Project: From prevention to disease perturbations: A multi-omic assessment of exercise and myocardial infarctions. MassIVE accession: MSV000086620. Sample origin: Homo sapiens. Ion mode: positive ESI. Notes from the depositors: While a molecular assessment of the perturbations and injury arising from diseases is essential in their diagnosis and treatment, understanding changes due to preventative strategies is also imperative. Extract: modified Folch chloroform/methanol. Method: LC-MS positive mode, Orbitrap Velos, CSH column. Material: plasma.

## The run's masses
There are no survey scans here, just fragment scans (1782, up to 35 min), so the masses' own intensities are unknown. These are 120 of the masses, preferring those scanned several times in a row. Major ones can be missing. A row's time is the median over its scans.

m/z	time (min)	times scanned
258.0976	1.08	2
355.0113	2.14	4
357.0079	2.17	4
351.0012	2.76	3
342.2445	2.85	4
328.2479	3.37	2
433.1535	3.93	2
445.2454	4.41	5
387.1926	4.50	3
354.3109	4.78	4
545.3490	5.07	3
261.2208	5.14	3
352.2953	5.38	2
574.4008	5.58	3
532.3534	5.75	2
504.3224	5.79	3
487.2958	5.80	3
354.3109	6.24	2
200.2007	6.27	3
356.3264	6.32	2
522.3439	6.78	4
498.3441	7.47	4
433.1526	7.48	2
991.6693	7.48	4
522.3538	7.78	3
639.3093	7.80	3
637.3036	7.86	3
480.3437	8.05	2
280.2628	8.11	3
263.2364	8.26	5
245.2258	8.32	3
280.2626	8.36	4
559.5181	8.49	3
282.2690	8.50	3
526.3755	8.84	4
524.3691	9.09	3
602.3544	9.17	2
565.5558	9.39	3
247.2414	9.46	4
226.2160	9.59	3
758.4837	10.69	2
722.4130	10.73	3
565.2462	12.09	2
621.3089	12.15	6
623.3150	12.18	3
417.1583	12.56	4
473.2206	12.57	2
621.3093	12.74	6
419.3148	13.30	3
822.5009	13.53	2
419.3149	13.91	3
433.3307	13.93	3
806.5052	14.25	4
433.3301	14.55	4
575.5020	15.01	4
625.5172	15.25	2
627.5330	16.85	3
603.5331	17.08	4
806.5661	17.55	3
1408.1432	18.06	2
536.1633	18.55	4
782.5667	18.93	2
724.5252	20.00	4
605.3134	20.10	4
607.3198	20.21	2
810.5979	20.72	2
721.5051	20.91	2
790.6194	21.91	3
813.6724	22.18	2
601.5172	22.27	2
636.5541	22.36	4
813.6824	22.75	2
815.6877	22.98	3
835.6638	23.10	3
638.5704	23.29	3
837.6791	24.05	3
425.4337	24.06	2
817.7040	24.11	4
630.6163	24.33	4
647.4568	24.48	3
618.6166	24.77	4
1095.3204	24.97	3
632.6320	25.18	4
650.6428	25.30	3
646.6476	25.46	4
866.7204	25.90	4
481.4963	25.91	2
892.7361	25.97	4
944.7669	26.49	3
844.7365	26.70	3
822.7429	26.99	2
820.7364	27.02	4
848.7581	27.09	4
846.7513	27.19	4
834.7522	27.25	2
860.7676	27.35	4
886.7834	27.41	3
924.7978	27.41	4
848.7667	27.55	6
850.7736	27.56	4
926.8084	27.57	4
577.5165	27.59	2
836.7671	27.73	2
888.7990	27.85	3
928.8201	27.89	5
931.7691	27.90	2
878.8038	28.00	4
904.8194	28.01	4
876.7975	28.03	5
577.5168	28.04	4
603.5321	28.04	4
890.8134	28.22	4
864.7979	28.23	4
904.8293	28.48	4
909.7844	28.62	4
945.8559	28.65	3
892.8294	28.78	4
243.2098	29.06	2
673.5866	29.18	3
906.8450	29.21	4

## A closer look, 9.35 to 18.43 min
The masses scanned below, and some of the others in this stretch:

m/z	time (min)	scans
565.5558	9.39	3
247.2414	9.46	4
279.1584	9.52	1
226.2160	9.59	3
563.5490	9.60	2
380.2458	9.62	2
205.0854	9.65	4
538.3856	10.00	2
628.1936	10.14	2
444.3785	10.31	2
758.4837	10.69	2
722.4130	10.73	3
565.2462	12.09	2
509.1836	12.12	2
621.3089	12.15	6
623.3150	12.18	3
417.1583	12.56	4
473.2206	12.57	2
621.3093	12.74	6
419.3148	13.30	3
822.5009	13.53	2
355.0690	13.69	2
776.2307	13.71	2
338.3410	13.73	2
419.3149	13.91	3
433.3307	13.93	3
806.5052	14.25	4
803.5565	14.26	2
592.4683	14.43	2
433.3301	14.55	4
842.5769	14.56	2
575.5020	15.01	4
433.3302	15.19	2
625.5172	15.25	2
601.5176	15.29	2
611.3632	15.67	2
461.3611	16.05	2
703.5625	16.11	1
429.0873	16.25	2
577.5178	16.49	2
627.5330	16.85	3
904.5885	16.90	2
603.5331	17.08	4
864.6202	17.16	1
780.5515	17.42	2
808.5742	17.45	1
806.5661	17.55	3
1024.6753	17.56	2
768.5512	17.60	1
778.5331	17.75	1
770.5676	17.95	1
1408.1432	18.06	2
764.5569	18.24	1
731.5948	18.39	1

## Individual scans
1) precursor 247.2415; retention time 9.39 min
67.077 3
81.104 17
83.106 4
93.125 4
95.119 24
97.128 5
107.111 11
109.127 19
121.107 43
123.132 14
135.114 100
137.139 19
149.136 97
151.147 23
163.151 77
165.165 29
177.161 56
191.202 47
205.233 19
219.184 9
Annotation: Ion formula probably C18H31+. May be an in-source fragment. Some main peaks are unassigned, so the spectrum may be mixed.

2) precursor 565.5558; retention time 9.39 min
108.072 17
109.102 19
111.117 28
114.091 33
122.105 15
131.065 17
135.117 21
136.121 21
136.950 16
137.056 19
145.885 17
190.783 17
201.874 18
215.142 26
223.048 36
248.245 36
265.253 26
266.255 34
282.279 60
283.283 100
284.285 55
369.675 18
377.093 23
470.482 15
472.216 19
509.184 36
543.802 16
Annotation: Ion formula probably C36H71N2O2+. What was isolated is the M+2 isotope of that ion.

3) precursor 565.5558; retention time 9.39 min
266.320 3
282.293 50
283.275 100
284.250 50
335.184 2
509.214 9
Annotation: Ion formula probably C36H71N2O2+. What was isolated is the M+2 isotope of that ion. Confidence 0.53.

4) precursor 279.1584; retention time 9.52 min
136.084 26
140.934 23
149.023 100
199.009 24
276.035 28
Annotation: Ion C16H23O4+, likely [M+H]+ of C16H22O4; structure open. Confidence 0.77. Class: Benzene and substituted derivatives.
Chance of each structure for C16H22O4 [M+H]+:
  Dibutyl phthalate, CCCCOC(=O)c1ccccc1C(=O)OCCCC, p=0.27
  Octyl hydrogen phthalate, CCCCCCCCOC(=O)c1ccccc1C(=O)O, p=0.04
  Diisobutyl phthalate, CC(C)COC(=O)c1ccccc1C(=O)OCC(C)C, p=0.04
  none of these, p=0.65
Peak formulas, by exact mass:
  149.023 = C8H5O3+ loss of C8H18O

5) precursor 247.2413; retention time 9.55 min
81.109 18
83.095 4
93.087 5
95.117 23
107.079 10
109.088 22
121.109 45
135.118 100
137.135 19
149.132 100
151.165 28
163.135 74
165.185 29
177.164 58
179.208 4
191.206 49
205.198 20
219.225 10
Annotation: Ion formula probably C18H31+. May be an in-source fragment. Some main peaks are unassigned, so the spectrum may be mixed.

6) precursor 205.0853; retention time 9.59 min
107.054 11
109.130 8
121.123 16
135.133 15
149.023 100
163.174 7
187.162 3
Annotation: Composition C12H13O3+; not identified further. Confidence 0.96.
Peak formulas, by exact mass:
  149.023 = C8H5O3+ loss of C4H8

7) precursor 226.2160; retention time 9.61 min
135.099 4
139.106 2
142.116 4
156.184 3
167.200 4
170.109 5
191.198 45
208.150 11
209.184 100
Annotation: Composition C14H28NO+; not identified further. This scan alone may not settle the call. Some main peaks are unassigned, so the spectrum may be mixed.

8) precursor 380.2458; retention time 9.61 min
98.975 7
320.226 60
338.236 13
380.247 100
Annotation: Mass differences fit C2H2O to 338.236, C2H4O2 to 320.226. Candidate ion formulas, none certain: C18H38NO5S+, score 0.39.

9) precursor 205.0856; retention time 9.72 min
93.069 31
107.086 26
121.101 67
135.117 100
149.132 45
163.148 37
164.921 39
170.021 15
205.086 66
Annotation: Ion formula probably C12H13O3+. This scan alone may not settle the call.

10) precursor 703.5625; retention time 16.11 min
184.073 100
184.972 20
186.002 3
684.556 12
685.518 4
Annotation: Candidate ion formulas, none certain: C40H80O7P+, score 0.20.

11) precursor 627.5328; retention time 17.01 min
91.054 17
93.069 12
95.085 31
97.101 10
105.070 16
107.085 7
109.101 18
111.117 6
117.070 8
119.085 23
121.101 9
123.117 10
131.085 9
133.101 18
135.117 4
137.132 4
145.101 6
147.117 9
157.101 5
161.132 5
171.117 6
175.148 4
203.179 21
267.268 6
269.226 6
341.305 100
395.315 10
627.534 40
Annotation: Ion formula probably C41H71O4+.
Peak formulas, by exact mass:
  91.054 = C7H7+
  93.069 = C7H9+
  95.085 = C7H11+
  97.101 = C7H13+
  105.070 = C8H9+
  107.085 = C8H11+
  109.101 = C8H13+
  111.117 = C8H15+
  117.070 = C9H9+
  119.085 = C9H11+
  121.101 = C9H13+
  123.117 = C9H15+
  131.085 = C10H11+
  133.101 = C10H13+
  135.117 = C10H15+
  137.132 = C10H17+
  145.101 = C11H13+
  147.117 = C11H15+
  157.101 = C12H13+
  161.132 = C12H17+
  171.117 = C13H15+
  203.179 = C15H23+
  267.268 = C18H35O+
  269.226 = C20H29+
  341.305 = C21H41O3+
  395.315 = C24H43O4+
  627.534 = C41H71O4+ precursor

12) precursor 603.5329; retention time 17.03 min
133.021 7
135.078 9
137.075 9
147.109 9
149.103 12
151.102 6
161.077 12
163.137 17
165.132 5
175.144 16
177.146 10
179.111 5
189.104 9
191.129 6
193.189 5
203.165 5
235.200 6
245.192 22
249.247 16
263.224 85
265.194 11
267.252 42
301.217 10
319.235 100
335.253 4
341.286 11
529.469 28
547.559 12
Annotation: Ion formula probably C39H71O4+. This scan alone may not settle the call.

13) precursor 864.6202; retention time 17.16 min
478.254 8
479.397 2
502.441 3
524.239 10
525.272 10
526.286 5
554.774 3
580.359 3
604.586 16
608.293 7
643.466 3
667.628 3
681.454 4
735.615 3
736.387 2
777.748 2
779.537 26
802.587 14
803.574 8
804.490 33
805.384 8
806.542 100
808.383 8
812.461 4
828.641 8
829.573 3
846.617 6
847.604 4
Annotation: Ion formula probably C46H90NO11S+. This scan alone may not settle the call. Confidence 0.74.
Peak formulas, by exact mass:
  525.272 = C24H45O10S+
  604.586 = C40H78NS+
  802.587 = C44H84NO9S+ loss of C2H6O2
  806.542 = C42H80NO11S+ loss of C4H10

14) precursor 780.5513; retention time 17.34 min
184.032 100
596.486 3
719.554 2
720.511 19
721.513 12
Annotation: Likely the lipid PC 36:5 (C44H78NO8P, [M+H]+). This scan alone may not settle the call. Confidence 0.78.
Peak formulas, by exact mass:
  720.511 = C42H73O7P+•
  721.513 = C42H74O7P+ loss of C2H5NO

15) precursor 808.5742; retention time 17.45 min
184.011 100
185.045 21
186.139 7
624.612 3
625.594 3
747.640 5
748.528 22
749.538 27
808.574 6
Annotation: Ion formula probably C46H81NO8P+. What was isolated is the M+2 isotope of that ion.

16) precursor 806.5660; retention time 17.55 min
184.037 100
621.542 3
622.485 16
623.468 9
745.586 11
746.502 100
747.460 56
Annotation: Ion formula probably C46H81NO8P+. Some main peaks are unassigned, so the spectrum may be mixed.

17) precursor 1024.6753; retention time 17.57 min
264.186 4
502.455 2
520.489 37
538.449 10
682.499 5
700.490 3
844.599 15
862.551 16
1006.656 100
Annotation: Ion formula probably C52H98NO18+. This scan alone may not settle the call.

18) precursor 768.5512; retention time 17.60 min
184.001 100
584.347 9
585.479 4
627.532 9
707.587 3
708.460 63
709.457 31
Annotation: Ion formula probably C43H79NO8P+.

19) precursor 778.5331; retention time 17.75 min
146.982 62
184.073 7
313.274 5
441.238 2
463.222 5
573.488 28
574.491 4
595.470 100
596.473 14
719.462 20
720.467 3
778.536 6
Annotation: Ion formula probably C42H78NNaO8P+. Confidence 0.51. Class: Glycerophospholipids.
Peak formulas, by exact mass:
  146.982 = C2H5NaO4P+
  313.274 = C19H37O3+
  463.222 = C23H37NaO6P+
  719.462 = C39H69NaO8P+ loss of C3H9N
  778.536 = C42H78NNaO8P+ precursor

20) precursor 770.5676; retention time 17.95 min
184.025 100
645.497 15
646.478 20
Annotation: Ion formula probably C43H81NO8P+.
Peak formulas, by exact mass:
  184.025 = C7H6NO5+
  645.497 = C40H70O4P+
  646.478 = C35H69NO7P+ loss of C8H12O

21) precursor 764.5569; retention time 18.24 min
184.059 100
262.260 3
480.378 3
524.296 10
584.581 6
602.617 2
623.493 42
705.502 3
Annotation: Ion formula probably C44H79NO7P+. This scan alone may not settle the call.

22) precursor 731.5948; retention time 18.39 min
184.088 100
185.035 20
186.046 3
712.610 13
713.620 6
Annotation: A weak lead: SM 36:2;O2, C41H81N2O6P, [M+H]+. What was isolated is the M+2 isotope of that ion. Confidence 0.63.

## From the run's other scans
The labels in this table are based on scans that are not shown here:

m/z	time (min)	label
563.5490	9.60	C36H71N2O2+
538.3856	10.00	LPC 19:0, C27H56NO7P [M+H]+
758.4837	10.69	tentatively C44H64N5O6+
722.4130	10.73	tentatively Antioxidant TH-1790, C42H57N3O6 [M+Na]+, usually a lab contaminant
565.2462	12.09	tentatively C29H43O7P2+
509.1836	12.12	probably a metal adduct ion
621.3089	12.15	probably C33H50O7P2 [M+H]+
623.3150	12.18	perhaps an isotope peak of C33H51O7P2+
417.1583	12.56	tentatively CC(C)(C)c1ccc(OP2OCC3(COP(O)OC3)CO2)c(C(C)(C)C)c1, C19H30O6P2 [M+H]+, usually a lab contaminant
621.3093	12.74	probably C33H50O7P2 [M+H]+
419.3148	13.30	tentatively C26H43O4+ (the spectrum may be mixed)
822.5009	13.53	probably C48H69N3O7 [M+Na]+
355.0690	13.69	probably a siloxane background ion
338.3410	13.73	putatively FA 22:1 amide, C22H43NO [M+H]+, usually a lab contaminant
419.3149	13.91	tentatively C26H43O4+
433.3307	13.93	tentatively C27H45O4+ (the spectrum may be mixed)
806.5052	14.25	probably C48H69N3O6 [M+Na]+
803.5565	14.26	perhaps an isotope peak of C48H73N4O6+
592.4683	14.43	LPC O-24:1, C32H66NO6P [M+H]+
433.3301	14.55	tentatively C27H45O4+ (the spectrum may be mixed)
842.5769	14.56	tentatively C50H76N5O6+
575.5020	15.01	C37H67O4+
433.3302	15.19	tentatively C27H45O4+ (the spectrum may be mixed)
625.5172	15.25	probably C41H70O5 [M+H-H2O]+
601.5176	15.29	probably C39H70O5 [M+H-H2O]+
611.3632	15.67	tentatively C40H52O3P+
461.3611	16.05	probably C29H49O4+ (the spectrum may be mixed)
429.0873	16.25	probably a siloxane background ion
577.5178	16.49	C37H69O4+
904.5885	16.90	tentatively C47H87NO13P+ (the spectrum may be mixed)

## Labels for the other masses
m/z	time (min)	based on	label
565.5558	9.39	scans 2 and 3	perhaps an isotope peak of C36H71N2O2+
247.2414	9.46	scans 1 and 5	tentatively C18H31+ (the spectrum may be mixed)
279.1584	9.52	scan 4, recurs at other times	probably C16H22O4 [M+H]+ (perhaps background, or a peak's tail)
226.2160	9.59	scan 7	probably C14H28NO+ (the spectrum may be mixed)
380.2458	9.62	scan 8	no label
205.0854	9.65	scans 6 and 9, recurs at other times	C12H13O3+ (perhaps background, or a peak's tail)
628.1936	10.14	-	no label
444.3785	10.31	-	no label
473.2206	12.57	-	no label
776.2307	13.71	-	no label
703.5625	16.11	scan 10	no label
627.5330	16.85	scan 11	tentatively C41H71O4+
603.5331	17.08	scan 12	tentatively C39H71O4+
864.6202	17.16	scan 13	tentatively C46H90NO11S+
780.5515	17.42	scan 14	likely PC 36:5, C44H78NO8P [M+H]+
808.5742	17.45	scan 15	perhaps an isotope peak of C46H81NO8P+
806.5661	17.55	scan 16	tentatively C46H81NO8P+ (the spectrum may be mixed)
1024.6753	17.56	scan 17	tentatively C52H98NO18+
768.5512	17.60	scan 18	tentatively C43H79NO8P+
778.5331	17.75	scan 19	tentatively C42H78NNaO8P+
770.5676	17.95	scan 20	tentatively C43H81NO8P+
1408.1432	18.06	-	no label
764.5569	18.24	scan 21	tentatively C44H79NO7P+
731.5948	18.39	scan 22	perhaps an isotope peak of C41H82N2O6P+